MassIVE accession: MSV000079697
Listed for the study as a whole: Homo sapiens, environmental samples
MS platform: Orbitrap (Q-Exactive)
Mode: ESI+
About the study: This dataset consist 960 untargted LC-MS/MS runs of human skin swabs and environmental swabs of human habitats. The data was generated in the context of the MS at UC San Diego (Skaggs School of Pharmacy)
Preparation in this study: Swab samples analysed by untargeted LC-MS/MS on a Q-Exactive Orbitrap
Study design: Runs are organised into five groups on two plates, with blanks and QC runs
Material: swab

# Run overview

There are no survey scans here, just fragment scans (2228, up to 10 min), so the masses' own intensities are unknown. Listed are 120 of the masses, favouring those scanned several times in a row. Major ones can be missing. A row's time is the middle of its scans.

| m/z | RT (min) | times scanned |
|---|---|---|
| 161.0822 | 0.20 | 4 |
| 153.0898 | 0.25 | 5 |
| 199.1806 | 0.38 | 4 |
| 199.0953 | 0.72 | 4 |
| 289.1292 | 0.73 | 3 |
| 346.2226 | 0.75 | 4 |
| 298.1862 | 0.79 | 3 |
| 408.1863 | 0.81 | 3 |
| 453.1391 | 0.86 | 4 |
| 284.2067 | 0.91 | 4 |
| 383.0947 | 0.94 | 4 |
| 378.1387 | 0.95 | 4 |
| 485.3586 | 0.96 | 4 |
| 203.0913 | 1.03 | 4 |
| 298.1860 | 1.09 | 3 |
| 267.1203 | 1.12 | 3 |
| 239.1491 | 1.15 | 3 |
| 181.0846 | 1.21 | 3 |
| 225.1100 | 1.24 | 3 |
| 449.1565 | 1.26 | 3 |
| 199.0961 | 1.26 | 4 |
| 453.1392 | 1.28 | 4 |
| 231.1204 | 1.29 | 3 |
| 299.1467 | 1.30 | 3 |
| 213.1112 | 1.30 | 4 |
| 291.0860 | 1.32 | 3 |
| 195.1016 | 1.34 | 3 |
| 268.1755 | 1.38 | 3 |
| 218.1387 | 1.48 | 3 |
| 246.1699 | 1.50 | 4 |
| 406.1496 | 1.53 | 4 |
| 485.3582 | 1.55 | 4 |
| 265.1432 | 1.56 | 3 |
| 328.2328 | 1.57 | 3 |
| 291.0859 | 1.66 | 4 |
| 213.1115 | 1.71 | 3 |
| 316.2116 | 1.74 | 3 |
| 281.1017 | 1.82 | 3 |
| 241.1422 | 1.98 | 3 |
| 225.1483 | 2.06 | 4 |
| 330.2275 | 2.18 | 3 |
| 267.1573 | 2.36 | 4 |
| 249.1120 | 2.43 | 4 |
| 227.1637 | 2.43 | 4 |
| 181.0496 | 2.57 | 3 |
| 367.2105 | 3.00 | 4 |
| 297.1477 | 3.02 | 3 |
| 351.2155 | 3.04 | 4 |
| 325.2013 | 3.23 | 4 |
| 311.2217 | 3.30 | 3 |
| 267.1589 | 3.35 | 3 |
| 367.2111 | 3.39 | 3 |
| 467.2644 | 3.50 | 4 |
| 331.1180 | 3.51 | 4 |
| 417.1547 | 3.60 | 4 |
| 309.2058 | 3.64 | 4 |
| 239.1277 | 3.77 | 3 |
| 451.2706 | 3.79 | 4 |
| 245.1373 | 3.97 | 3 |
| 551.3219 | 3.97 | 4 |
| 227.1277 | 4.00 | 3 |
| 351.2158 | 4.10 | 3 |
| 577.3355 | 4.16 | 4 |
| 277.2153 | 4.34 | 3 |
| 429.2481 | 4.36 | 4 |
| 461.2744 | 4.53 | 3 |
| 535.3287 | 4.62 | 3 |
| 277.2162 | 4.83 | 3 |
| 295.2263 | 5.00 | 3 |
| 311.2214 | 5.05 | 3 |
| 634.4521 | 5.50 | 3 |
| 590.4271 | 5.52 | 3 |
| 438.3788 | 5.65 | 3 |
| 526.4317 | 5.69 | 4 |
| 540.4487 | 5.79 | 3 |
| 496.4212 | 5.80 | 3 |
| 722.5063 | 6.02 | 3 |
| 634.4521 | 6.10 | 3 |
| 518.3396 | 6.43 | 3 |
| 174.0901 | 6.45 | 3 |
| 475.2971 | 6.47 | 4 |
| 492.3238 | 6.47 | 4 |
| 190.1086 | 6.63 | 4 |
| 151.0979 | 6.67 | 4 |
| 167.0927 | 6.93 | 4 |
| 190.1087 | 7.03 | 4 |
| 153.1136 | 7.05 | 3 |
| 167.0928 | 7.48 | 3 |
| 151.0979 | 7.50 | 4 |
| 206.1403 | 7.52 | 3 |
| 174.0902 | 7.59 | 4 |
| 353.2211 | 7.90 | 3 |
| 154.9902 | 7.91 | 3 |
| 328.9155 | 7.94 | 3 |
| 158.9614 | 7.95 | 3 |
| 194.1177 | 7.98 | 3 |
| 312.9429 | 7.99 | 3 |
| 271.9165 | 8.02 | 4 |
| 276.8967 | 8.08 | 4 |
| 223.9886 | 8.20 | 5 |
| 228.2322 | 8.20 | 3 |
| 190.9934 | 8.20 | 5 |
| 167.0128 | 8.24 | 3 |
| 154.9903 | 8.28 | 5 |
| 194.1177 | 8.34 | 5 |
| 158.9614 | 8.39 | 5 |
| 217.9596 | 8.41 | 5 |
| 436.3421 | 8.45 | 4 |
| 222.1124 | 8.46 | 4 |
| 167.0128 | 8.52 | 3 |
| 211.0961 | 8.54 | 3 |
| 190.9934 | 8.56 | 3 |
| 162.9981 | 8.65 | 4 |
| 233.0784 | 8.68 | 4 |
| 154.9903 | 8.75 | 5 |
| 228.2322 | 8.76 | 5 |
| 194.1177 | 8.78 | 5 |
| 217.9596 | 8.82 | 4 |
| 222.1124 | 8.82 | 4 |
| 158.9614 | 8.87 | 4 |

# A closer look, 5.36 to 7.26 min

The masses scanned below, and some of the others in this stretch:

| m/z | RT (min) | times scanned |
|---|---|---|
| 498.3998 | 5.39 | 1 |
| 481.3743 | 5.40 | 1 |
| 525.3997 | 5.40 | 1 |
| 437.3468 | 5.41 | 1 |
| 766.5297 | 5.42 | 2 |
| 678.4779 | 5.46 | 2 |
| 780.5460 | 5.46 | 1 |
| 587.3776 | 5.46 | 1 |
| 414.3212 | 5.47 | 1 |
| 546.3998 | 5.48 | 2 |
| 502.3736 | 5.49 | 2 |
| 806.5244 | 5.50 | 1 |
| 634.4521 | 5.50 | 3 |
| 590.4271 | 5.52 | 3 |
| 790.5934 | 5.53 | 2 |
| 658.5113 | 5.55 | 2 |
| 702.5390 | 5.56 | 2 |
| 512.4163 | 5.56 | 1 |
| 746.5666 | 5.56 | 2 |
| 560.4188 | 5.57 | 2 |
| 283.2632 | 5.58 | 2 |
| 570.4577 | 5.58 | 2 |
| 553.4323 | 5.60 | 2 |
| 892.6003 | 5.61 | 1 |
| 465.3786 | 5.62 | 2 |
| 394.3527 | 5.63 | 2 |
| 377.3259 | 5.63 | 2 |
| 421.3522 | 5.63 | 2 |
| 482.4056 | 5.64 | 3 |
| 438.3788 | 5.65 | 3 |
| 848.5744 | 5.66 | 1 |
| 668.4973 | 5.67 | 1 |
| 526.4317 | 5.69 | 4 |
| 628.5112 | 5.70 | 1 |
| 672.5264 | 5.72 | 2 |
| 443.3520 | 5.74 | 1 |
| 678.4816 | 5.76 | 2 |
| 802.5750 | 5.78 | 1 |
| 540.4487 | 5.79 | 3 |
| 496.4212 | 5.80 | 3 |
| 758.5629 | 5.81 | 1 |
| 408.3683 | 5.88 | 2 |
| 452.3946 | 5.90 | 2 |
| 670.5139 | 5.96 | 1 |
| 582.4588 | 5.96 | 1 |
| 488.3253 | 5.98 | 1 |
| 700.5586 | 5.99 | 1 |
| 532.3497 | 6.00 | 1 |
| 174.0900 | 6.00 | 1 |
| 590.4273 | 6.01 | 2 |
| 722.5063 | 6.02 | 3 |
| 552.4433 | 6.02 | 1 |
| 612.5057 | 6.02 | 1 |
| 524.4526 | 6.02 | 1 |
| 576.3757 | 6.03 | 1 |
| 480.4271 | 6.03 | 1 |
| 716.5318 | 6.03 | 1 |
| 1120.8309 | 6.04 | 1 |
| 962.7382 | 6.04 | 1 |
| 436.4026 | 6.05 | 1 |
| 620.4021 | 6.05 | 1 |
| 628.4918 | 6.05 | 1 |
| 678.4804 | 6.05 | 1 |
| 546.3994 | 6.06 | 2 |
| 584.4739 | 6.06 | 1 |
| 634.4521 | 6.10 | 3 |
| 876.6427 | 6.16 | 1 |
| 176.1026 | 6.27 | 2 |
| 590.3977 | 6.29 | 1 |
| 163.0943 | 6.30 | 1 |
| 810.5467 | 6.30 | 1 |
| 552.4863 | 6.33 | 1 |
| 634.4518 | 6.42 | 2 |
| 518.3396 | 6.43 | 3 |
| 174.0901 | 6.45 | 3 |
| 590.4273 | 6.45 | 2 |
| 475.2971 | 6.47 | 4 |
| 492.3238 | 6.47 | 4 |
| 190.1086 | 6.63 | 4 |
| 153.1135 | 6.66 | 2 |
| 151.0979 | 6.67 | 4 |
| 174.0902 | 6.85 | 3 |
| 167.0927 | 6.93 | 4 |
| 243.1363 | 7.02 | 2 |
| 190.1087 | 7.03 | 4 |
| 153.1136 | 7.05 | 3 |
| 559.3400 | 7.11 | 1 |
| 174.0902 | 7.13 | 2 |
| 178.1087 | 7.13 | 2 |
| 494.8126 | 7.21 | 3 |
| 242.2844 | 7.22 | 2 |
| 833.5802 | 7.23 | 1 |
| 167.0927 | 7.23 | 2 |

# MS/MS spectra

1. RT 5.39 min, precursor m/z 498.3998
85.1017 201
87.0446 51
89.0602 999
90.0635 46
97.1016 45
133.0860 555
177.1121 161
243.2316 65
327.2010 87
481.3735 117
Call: [M+NH4]+ of C25H52O8; a weak lead is CCCCCCCCCCCOCCOCCOCCOCCOCCOCCOCCO or something close to it. (p = 0.56). Class: Organooxygen compounds.
Peaks:
  481.3735 = C25H53O8+ (loss of NH3)
  327.2010 = C14H31O8+
  243.2316 = C15H31O2+
  177.1121 = C8H17O4+
  133.0860 = C6H13O3+
  97.1016 = C7H13+
  89.0602 = C4H9O2+
  87.0446 = C4H7O2+
  85.1017 = C6H13+

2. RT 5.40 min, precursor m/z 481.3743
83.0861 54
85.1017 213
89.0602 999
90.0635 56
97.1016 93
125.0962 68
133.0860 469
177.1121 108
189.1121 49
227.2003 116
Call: Comes out with scan 1, and together they fit one molecule, C25H52O8, as [M+NH4]+ there and [M+H]+ here. That would make the ion C25H53O8+.
Peaks:
  227.2003 = C14H27O2+
  189.1121 = C9H17O4+
  177.1121 = C8H17O4+
  133.0860 = C6H13O3+
  97.1016 = C7H13+
  89.0602 = C4H9O2+
  85.1017 = C6H13+
  83.0861 = C6H11+

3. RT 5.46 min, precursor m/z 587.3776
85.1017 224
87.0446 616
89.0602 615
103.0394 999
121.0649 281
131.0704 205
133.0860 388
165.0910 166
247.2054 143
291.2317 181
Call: Tentatively CCCCCCCCCc1ccc(OCCOCCOCCOCCOCCOCCOCCOCC(=O)O)cc1 (C31H54O10, [M+H]+). (p = 0.70).
Ranked candidates for C31H54O10 [M+H]+:
  CCCCCCCCCc1ccc(OCCOCCOCCOCCOCCOCCOCCOCC(=O)O)cc1 (70%)
  something else (30%)
Peaks:
  291.2317 = C19H31O2+
  247.2054 = C17H27O+
  165.0910 = C10H13O2+
  133.0860 = C6H13O3+
  131.0704 = C6H11O3+
  121.0649 = C8H9O+
  103.0394 = C4H7O3+
  89.0602 = C4H9O2+
  87.0446 = C4H7O2+
  85.1017 = C6H13+

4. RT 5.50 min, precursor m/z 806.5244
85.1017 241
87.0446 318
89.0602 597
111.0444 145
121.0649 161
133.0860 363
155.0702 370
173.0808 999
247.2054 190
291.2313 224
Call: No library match. No confident formula. By mass alone: 133.0860 C6H13O3+, 121.0649 C8H9O+, 111.0444 C6H7O2+, 89.0602 C4H9O2+, 87.0446 C4H7O2+, 85.1017 C6H13+. Possible markers: 133.0860 (polyethylene glycol unit), 89.0602 (polyethylene glycol unit).

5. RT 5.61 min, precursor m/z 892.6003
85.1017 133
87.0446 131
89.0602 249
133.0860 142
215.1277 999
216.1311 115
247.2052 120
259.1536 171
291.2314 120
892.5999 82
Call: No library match. No confident formula. By mass alone: 133.0860 C6H13O3+, 89.0602 C4H9O2+, 87.0446 C4H7O2+, 85.1017 C6H13+. Possible markers: 89.0602 (polyethylene glycol unit).

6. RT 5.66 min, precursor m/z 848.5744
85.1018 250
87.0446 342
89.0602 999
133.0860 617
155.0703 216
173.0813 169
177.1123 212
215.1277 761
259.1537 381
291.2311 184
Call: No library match. No confident formula. By mass alone: 133.0860 C6H13O3+, 89.0602 C4H9O2+, 87.0446 C4H7O2+, 85.1018 C6H13+. Possible markers: 133.0860 (polyethylene glycol unit), 89.0602 (polyethylene glycol unit).

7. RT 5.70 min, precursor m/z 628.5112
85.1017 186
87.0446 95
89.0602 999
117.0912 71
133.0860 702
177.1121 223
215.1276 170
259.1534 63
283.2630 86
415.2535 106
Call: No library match. No confident formula. By mass alone: 133.0860 C6H13O3+, 117.0912 C6H13O2+, 89.0602 C4H9O2+, 87.0446 C4H7O2+, 85.1017 C6H13+. Possible markers: 133.0860 (polyethylene glycol unit), 89.0602 (polyethylene glycol unit).

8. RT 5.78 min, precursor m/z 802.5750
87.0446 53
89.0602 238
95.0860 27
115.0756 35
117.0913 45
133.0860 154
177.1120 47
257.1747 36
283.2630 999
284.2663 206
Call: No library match. No confident formula. By mass alone: 133.0860 C6H13O3+, 89.0602 C4H9O2+, 87.0446 C4H7O2+. Possible markers: 133.0860 (polyethylene glycol unit), 89.0602 (polyethylene glycol unit).

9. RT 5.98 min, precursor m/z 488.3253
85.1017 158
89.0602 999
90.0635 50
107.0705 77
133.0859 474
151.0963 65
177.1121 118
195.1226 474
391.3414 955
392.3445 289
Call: Likely CCCCCCCCCCCCCCOCCOCCOCCOCCOS(=O)(=O)O or a close isomer (C22H46O8S, [M+NH4]+). (p = 0.73).
Peaks:
  391.3414 = C22H47O5+ (loss of H3NO3S)
  195.1226 = C8H19O5+
  177.1121 = C8H17O4+
  151.0963 = C6H15O4+
  133.0859 = C6H13O3+
  107.0705 = C4H11O3+
  89.0602 = C4H9O2+
  85.1017 = C6H13+

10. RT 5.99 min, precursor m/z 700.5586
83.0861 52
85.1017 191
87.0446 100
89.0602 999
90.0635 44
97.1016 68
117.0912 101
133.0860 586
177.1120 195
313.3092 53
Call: [M+NH4]+ of C36H74O11; a weak lead is CCCCCCCCCCCCCCCCOCCOCCOCCOCCOCCOCCOCCOCCOCCOCCO or something close to it. (p = 0.51).
Peaks:
  313.3092 = C20H41O2+
  177.1120 = C8H17O4+
  133.0860 = C6H13O3+
  117.0912 = C6H13O2+
  97.1016 = C7H13+
  89.0602 = C4H9O2+
  87.0446 = C4H7O2+
  85.1017 = C6H13+
  83.0861 = C6H11+

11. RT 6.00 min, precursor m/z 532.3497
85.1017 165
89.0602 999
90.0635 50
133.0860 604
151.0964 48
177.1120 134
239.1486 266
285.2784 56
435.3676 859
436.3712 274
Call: [M+NH4]+ of C24H50O9S; a weak lead is CCCCCCCCCCCCCCOCCOCCOCCOCCOCCOS(=O)(=O)O or something close to it. (p = 0.59).
Peaks:
  435.3676 = C24H51O6+ (loss of H3NO3S)
  285.2784 = C18H37O2+
  239.1486 = C10H23O6+
  177.1120 = C8H17O4+
  151.0964 = C6H15O4+
  133.0860 = C6H13O3+
  89.0602 = C4H9O2+
  85.1017 = C6H13+

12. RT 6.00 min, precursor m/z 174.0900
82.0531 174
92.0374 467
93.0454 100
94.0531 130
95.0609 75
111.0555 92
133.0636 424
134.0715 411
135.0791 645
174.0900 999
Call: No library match. No confident formula. By mass alone: 95.0609 C5H7N2+.

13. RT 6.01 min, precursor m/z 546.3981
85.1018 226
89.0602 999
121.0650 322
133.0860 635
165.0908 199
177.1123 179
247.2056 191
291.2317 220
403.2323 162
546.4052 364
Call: [M+NH4]+ of C29H52O8; a weak lead is CCCCCCCCCc1ccc(OCCOCCOCCOCCOCCOCCOCCO)cc1 or something close to it. (p = 0.52).
Ranked candidates for C29H52O8 [M+NH4]+:
  CCCCCCCCCc1ccc(OCCOCCOCCOCCOCCOCCOCCO)cc1 (22%)
  CCCCCCC(C)(C)c1ccc(OCCOCCOCCOCCOCCOCCOCCO)cc1 (18%)
  something else (60%)
Peaks:
  546.4052 = C29H56NO8+ precursor
  403.2323 = C20H35O8+
  291.2317 = C19H31O2+
  247.2056 = C17H27O+
  165.0908 = C10H13O2+
  121.0650 = C8H9O+
  85.1018 = C6H13+

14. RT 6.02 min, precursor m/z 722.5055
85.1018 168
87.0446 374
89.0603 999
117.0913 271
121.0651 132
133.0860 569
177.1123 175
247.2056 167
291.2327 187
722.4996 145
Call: [M+NH4]+ of C37H68O12; a weak lead is CCCCCCCCCc1ccc(OCCOCCOCCOCCOCCOCCOCCOCCOCCOCCOCCO)cc1 or something close to it. (p = 0.52).
Ranked candidates for C37H68O12 [M+NH4]+:
  CCCCCCCCCc1ccc(OCCOCCOCCOCCOCCOCCOCCOCCOCCOCCOCCO)cc1 (34%)
  CCCCCCC(C)(C)c1ccc(OCCOCCOCCOCCOCCOCCOCCOCCOCCOCCOCCO)cc1 (9%)
  CCC(C)CCC(CC)c1ccc(OCCOCCOCCOCCOCCOCCOCCOCCOCCOCCOCCO)cc1 (4%)
  something else (53%)
Peaks:
  722.4996 = C37H72NO12+ precursor
  291.2327 = C19H31O2+
  247.2056 = C17H27O+
  177.1123 = C8H17O4+
  133.0860 = C6H13O3+
  121.0651 = C8H9O+
  117.0913 = C6H13O2+
  89.0603 = C4H9O2+
  87.0446 = C4H7O2+
  85.1018 = C6H13+

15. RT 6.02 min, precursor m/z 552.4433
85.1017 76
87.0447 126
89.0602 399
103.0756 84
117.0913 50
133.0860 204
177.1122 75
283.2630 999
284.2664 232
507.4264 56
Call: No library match. No confident formula. By mass alone: 133.0860 C6H13O3+, 117.0913 C6H13O2+, 103.0756 C5H11O2+, 89.0602 C4H9O2+, 87.0447 C4H7O2+, 85.1017 C6H13+. Possible markers: 133.0860 (polyethylene glycol unit), 89.0602 (polyethylene glycol unit).

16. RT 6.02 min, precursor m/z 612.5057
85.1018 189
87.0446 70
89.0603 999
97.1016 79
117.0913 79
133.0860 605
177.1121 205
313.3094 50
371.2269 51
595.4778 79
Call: [M+NH4]+ of C32H66O9; a weak lead is CCCCCCCCCCCCCCCCOCCOCCOCCOCCOCCOCCOCCOCCO or something close to it. (p = 0.54). Class: Organooxygen compounds.
Peaks:
  595.4778 = C32H67O9+ (loss of NH3)
  371.2269 = C16H35O9+
  313.3094 = C20H41O2+
  117.0913 = C6H13O2+
  97.1016 = C7H13+
  87.0446 = C4H7O2+
  85.1018 = C6H13+

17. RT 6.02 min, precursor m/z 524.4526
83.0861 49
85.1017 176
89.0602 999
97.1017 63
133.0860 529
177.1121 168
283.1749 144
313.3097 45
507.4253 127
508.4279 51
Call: [M+NH4]+ of C28H58O7; a weak lead is CCCCCCCCCCCCCCCCOCCOCCOCCOCCOCCOCCO or something close to it. (p = 0.57).
Peaks:
  507.4253 = C28H59O7+ (loss of NH3)
  283.1749 = C12H27O7+
  97.1017 = C7H13+
  85.1017 = C6H13+
  83.0861 = C6H11+

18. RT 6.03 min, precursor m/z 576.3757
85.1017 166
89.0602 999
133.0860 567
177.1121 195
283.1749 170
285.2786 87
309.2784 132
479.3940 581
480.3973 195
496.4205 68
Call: [M+NH4]+ of C26H54O10S; a weak lead is CCCCCCCCCCCCCCOCCOCCOCCOCCOCCOCCOS(=O)(=O)O or something close to it. (p = 0.54).
Peaks:
  479.3940 = C26H55O7+ (loss of H3NO3S)
  309.2784 = C20H37O2+
  285.2786 = C18H37O2+
  283.1749 = C12H27O7+
  177.1121 = C8H17O4+
  133.0860 = C6H13O3+
  89.0602 = C4H9O2+
  85.1017 = C6H13+

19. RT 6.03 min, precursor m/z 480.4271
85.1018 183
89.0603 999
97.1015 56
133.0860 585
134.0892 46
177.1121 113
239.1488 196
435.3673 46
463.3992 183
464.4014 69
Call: [M+NH4]+ of C26H54O6; a weak lead is 2-[2-[2-[2-(2-hexadecoxyethoxy)ethoxy]ethoxy]ethoxy]ethanol, CCCCCCCCCCCCCCCCOCCOCCOCCOCCOCCO or something close to it. (p = 0.58).
Peaks:
  463.3992 = C26H55O6+ (loss of NH3)
  435.3673 = C24H51O6+ (loss of C2H7N)
  239.1488 = C10H23O6+
  97.1015 = C7H13+
  85.1018 = C6H13+

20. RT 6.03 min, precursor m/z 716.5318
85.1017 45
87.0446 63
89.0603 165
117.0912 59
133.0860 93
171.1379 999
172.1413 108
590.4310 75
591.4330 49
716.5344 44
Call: Tentative composition C39H74NO10+.
Peaks:
  716.5344 = C39H74NO10+ precursor
  171.1379 = C10H19O2+
  117.0912 = C6H13O2+
  87.0446 = C4H7O2+
  85.1017 = C6H13+

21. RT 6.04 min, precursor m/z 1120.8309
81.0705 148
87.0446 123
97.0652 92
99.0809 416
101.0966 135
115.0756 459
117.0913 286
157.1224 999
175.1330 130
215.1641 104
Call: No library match. No confident formula. By mass alone: 157.1224 C9H17O2+, 117.0913 C6H13O2+, 115.0756 C6H11O2+, 101.0966 C6H13O+, 99.0809 C6H11O+, 97.0652 C6H9O+, 87.0446 C4H7O2+, 81.0705 C6H9+.

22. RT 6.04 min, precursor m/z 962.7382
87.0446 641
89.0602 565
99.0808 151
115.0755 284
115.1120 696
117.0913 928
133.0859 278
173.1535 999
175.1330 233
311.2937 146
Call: Tentative composition C49H104NO16+. (p = 0.56).
Peaks:
  311.2937 = C20H39O2+
  175.1330 = C9H19O3+
  173.1535 = C10H21O2+
  133.0859 = C6H13O3+
  117.0913 = C6H13O2+
  115.1120 = C7H15O+
  115.0755 = C6H11O2+
  99.0808 = C6H11O+
  89.0602 = C4H9O2+
  87.0446 = C4H7O2+

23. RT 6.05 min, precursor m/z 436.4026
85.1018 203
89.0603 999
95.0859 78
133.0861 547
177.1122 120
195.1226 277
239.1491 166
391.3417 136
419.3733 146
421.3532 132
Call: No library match. No confident formula. By mass alone: 133.0861 C6H13O3+, 95.0859 C7H11+, 89.0603 C4H9O2+, 85.1018 C6H13+. Possible markers: 133.0861 (polyethylene glycol unit), 89.0603 (polyethylene glycol unit).

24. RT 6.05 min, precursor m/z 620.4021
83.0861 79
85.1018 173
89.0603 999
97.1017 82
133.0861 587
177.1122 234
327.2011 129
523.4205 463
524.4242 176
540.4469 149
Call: Likely CCCCCCCCCCCCCCOCCOCCOCCOCCOCCOCCOCCOS(=O)(=O)O or a close isomer (C28H58O11S, [M+NH4]+). (p = 0.71).
Peaks:
  523.4205 = C28H59O8+ (loss of H3NO3S)
  327.2011 = C14H31O8+
  177.1122 = C8H17O4+
  133.0861 = C6H13O3+
  97.1017 = C7H13+
  89.0603 = C4H9O2+
  85.1018 = C6H13+
  83.0861 = C6H11+

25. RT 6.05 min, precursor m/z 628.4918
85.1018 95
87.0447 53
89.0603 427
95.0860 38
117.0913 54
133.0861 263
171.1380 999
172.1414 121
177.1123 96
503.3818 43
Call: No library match. No confident formula. By mass alone: 133.0861 C6H13O3+, 117.0913 C6H13O2+, 89.0603 C4H9O2+, 87.0447 C4H7O2+, 85.1018 C6H13+. Possible markers: 133.0861 (polyethylene glycol unit), 89.0603 (polyethylene glycol unit).

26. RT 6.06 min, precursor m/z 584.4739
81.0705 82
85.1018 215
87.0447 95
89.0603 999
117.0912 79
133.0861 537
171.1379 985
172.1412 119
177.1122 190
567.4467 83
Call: C30H66NO9+; most likely C30H62O9 as [M+NH4]+. No structure assigned. This scan alone may not settle the call. (p = 0.92).
Ranked candidates for C30H62O9 [M+NH4]+:
  CCCCCCCCCCCCCCOCCOCCOCCOCCOCCOCCOCCOCCO (42%)
  something else (58%)
Peaks:
  567.4467 = C30H63O9+ (loss of NH3)
  177.1122 = C8H17O4+
  171.1379 = C10H19O2+
  133.0861 = C6H13O3+
  117.0912 = C6H13O2+
  89.0603 = C4H9O2+
  87.0447 = C4H7O2+
  85.1018 = C6H13+
  81.0705 = C6H9+

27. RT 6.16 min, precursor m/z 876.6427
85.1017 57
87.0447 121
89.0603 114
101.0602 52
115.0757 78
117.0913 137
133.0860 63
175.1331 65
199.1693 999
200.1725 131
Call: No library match. No confident formula. By mass alone: 133.0860 C6H13O3+, 117.0913 C6H13O2+, 115.0757 C6H11O2+, 101.0602 C5H9O2+, 89.0603 C4H9O2+, 87.0447 C4H7O2+, 85.1017 C6H13+.

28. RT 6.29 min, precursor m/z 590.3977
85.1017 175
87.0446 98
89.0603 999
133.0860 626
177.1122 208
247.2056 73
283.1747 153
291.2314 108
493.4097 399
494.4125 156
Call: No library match. No confident formula. By mass alone: 133.0860 C6H13O3+, 89.0603 C4H9O2+, 87.0446 C4H7O2+, 85.1017 C6H13+. Possible markers: 133.0860 (polyethylene glycol unit), 89.0603 (polyethylene glycol unit).

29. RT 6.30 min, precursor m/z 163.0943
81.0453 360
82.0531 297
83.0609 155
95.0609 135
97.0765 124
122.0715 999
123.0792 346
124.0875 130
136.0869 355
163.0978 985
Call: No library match. No confident formula. By mass alone: 97.0765 C5H9N2+, 95.0609 C5H7N2+, 83.0609 C4H7N2+, 81.0453 C4H5N2+.

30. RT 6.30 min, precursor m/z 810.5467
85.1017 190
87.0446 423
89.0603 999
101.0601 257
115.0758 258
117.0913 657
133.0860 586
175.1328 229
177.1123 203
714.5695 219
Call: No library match. No confident formula. By mass alone: 133.0860 C6H13O3+, 117.0913 C6H13O2+, 115.0758 C6H11O2+, 101.0601 C5H9O2+, 89.0603 C4H9O2+, 87.0446 C4H7O2+, 85.1017 C6H13+. Possible markers: 133.0860 (polyethylene glycol unit), 89.0603 (polyethylene glycol unit).

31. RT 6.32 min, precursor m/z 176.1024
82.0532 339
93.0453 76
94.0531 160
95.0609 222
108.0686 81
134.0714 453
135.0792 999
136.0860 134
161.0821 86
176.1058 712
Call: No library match. No confident formula.

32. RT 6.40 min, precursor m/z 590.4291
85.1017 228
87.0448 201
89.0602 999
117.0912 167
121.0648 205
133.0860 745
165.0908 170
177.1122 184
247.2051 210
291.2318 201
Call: [M+NH4]+ of C31H56O9; a weak lead is CCCCCCCCCc1ccc(OCCOCCOCCOCCOCCOCCOCCOCCO)cc1 or something close to it. (p = 0.52).
Ranked candidates for C31H56O9 [M+NH4]+:
  CCCCCCCCCc1ccc(OCCOCCOCCOCCOCCOCCOCCOCCO)cc1 (30%)
  CCCCCCC(C)(C)c1ccc(OCCOCCOCCOCCOCCOCCOCCOCCO)cc1 (20%)
  something else (50%)
Peaks:
  291.2318 = C19H31O2+
  247.2051 = C17H27O+
  165.0908 = C10H13O2+
  121.0648 = C8H9O+
  117.0912 = C6H13O2+
  87.0448 = C4H7O2+
  85.1017 = C6H13+

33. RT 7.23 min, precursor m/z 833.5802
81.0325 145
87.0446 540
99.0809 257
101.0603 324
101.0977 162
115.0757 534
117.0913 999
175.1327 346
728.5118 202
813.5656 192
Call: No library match. No confident formula. By mass alone: 117.0913 C6H13O2+, 115.0757 C6H11O2+, 101.0603 C5H9O2+, 99.0809 C6H11O+, 87.0446 C4H7O2+.

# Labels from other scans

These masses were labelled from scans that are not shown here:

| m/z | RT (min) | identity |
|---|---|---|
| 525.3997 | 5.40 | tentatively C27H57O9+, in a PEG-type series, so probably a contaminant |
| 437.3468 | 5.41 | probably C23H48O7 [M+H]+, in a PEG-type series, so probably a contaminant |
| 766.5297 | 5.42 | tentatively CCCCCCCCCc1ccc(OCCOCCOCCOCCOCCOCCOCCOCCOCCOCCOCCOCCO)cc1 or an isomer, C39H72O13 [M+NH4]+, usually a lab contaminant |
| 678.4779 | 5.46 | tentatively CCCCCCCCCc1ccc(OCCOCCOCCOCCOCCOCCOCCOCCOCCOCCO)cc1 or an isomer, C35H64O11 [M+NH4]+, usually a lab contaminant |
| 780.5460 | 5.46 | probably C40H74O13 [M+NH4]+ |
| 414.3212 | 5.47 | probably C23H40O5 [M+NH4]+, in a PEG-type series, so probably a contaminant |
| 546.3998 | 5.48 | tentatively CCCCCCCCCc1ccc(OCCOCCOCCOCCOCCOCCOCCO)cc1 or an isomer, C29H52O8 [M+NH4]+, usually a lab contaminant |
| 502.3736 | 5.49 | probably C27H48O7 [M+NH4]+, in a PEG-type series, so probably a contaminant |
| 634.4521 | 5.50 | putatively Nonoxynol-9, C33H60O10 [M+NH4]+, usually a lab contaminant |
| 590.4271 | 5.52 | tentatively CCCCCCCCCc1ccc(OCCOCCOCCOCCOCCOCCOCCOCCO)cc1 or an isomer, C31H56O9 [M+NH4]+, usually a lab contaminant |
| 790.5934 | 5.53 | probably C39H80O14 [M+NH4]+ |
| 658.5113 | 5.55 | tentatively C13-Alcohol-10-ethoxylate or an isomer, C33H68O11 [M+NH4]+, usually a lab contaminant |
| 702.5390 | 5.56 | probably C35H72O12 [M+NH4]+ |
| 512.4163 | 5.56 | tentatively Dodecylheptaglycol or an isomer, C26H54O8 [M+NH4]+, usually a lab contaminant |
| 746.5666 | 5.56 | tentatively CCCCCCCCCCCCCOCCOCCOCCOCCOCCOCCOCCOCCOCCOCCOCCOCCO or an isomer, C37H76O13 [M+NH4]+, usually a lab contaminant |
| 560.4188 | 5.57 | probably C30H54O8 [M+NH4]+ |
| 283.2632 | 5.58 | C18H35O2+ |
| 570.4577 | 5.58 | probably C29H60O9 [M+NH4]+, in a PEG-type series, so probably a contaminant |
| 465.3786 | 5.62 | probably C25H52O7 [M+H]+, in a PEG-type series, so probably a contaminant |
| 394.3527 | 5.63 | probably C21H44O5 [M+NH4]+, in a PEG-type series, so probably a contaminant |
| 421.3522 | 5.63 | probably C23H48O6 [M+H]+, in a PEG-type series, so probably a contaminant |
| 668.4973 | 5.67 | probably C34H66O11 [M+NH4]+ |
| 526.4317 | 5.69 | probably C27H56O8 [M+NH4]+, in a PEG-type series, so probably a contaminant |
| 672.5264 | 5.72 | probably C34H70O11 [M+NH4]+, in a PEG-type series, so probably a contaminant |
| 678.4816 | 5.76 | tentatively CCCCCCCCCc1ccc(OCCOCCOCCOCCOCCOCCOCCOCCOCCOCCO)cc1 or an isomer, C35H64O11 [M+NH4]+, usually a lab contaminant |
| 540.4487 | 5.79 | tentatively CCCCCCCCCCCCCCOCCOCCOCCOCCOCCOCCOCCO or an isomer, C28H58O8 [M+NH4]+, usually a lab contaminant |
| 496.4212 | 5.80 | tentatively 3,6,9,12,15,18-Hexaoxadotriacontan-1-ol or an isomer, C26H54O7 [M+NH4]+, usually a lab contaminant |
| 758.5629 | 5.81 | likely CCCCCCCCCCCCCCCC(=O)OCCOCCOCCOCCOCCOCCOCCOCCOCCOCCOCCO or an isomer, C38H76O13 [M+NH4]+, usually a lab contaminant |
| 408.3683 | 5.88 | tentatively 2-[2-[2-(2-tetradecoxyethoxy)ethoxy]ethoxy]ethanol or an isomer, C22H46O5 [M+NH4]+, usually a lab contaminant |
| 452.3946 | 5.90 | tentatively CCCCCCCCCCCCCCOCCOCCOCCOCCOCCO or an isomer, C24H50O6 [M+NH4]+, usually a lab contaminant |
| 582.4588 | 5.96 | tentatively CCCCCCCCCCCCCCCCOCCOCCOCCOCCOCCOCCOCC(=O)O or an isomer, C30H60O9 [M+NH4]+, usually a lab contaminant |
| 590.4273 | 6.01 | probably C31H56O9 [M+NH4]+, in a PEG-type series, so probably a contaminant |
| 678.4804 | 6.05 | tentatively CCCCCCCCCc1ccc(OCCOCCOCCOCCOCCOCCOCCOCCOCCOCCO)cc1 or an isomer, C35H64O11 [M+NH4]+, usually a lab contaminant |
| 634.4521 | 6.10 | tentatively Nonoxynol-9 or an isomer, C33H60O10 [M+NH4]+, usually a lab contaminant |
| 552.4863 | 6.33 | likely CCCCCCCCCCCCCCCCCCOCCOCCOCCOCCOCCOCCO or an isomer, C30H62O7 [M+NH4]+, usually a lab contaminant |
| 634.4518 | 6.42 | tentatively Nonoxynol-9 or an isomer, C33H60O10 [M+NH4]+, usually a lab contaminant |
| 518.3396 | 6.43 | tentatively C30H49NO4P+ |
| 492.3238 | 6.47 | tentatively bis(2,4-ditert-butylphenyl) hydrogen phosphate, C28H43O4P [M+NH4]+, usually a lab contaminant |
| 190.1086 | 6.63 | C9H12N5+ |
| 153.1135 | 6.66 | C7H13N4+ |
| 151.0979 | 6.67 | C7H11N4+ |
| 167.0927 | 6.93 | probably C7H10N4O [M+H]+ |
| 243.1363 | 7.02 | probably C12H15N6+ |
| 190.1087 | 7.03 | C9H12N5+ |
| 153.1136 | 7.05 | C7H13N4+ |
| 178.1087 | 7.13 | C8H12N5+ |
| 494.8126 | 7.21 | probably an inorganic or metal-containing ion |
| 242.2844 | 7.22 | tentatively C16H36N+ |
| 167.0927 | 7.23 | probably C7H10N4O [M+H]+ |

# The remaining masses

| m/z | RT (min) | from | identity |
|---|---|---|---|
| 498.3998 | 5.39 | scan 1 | tentatively CCCCCCCCCCCOCCOCCOCCOCCOCCOCCOCCO or an isomer, C25H52O8 [M+NH4]+, usually a lab contaminant |
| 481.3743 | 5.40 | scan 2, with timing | probably [M+H]+ of the molecule that gives 498.3998 (tentatively CCCCCCCCCCCOCCOCCOCCOCCOCCOCCOCCO or an isomer), usually a lab contaminant |
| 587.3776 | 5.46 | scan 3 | tentatively CCCCCCCCCc1ccc(OCCOCCOCCOCCOCCOCCOCCOCC(=O)O)cc1, C31H54O10 [M+H]+, usually a lab contaminant |
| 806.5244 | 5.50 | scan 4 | unknown |
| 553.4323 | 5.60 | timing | probably [M+H]+ of the molecule that gives 570.4577 (C29H60O9), in a PEG-type series, so probably a contaminant |
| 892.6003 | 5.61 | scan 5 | unknown |
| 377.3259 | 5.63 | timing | probably [M+H]+ of the molecule that gives 394.3527 (C21H44O5), in a PEG-type series, so probably a contaminant |
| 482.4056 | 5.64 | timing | probably [M+NH4]+ of the molecule that gives 465.3786 (C25H52O7), in a PEG-type series, so probably a contaminant |
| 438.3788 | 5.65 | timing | probably [M+NH4]+ of the molecule that gives 421.3522 (C23H48O6), in a PEG-type series, so probably a contaminant |
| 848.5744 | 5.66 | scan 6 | unknown |
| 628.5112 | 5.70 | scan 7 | unknown |
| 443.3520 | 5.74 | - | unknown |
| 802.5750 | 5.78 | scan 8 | unknown |
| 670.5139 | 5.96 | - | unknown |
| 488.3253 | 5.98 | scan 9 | likely CCCCCCCCCCCCCCOCCOCCOCCOCCOS(=O)(=O)O or an isomer, C22H46O8S [M+NH4]+, usually a lab contaminant |
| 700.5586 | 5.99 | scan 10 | tentatively CCCCCCCCCCCCCCCCOCCOCCOCCOCCOCCOCCOCCOCCOCCOCCO or an isomer, C36H74O11 [M+NH4]+, usually a lab contaminant |
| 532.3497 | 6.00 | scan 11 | tentatively CCCCCCCCCCCCCCOCCOCCOCCOCCOCCOS(=O)(=O)O or an isomer, C24H50O9S [M+NH4]+, usually a lab contaminant |
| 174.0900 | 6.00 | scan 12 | unknown |
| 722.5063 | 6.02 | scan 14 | tentatively CCCCCCCCCc1ccc(OCCOCCOCCOCCOCCOCCOCCOCCOCCOCCOCCO)cc1 or an isomer, C37H68O12 [M+NH4]+, usually a lab contaminant |
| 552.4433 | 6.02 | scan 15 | unknown |
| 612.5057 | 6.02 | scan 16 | tentatively CCCCCCCCCCCCCCCCOCCOCCOCCOCCOCCOCCOCCOCCO or an isomer, C32H66O9 [M+NH4]+, usually a lab contaminant |
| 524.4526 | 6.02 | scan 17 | tentatively CCCCCCCCCCCCCCCCOCCOCCOCCOCCOCCOCCO or an isomer, C28H58O7 [M+NH4]+, usually a lab contaminant |
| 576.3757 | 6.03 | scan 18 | tentatively CCCCCCCCCCCCCCOCCOCCOCCOCCOCCOCCOS(=O)(=O)O or an isomer, C26H54O10S [M+NH4]+, usually a lab contaminant |
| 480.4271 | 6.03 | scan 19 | tentatively 2-[2-[2-[2-(2-hexadecoxyethoxy)ethoxy]ethoxy]ethoxy]ethanol or an isomer, C26H54O6 [M+NH4]+, usually a lab contaminant |
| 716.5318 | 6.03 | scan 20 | tentatively C39H74NO10+ |
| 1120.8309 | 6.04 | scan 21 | unknown |
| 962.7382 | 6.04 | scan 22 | tentatively C49H104NO16+ |
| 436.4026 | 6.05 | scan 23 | unknown |
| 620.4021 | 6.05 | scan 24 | likely CCCCCCCCCCCCCCOCCOCCOCCOCCOCCOCCOCCOS(=O)(=O)O or an isomer, C28H58O11S [M+NH4]+, usually a lab contaminant |
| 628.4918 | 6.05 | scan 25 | unknown |
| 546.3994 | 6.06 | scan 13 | tentatively CCCCCCCCCc1ccc(OCCOCCOCCOCCOCCOCCOCCO)cc1 or an isomer, C29H52O8 [M+NH4]+, usually a lab contaminant |
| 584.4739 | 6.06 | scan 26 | probably C30H62O9 [M+NH4]+, in a PEG-type series, so probably a contaminant |
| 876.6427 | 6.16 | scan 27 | unknown |
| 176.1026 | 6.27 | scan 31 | unknown |
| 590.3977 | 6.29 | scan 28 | unknown |
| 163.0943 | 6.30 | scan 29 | unknown |
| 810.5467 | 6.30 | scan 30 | unknown |
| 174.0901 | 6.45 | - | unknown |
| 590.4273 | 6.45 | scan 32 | tentatively CCCCCCCCCc1ccc(OCCOCCOCCOCCOCCOCCOCCOCCO)cc1 or an isomer, C31H56O9 [M+NH4]+, usually a lab contaminant |
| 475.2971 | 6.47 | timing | probably [M+H]+ of the molecule that gives 492.3238 (C28H43O4P), usually a lab contaminant |
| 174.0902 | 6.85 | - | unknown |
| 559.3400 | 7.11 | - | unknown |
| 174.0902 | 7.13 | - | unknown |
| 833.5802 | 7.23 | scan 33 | unknown |

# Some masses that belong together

- At 5.39 min, 2 masses probably come from one molecule, tentatively CCCCCCCCCCCOCCOCCOCCOCCOCCOCCOCCO or an isomer (C25H52O8), usually a lab contaminant: 498.3998 [M+NH4]+ and 481.3743 [M+H]+.
- At 5.58 min, 2 masses probably come from one molecule, C29H60O9, in a PEG-type series, so probably a contaminant: 570.4577 [M+NH4]+ and 553.4323 [M+H]+.
- At 5.62 min, 2 masses probably come from one molecule, C25H52O7, in a PEG-type series, so probably a contaminant: 465.3786 [M+H]+ and 482.4056 [M+NH4]+.
- At 5.63 min, 2 masses probably come from one molecule, C21H44O5, in a PEG-type series, so probably a contaminant: 394.3527 [M+NH4]+ and 377.3259 [M+H]+.
- At 5.63 min, 2 masses probably come from one molecule, C23H48O6, in a PEG-type series, so probably a contaminant: 421.3522 [M+H]+ and 438.3788 [M+NH4]+.
- At 6.47 min, 2 masses probably come from one molecule, tentatively bis(2,4-ditert-butylphenyl) hydrogen phosphate (C28H43O4P), usually a lab contaminant: 492.3238 [M+NH4]+ and 475.2971 [M+H]+.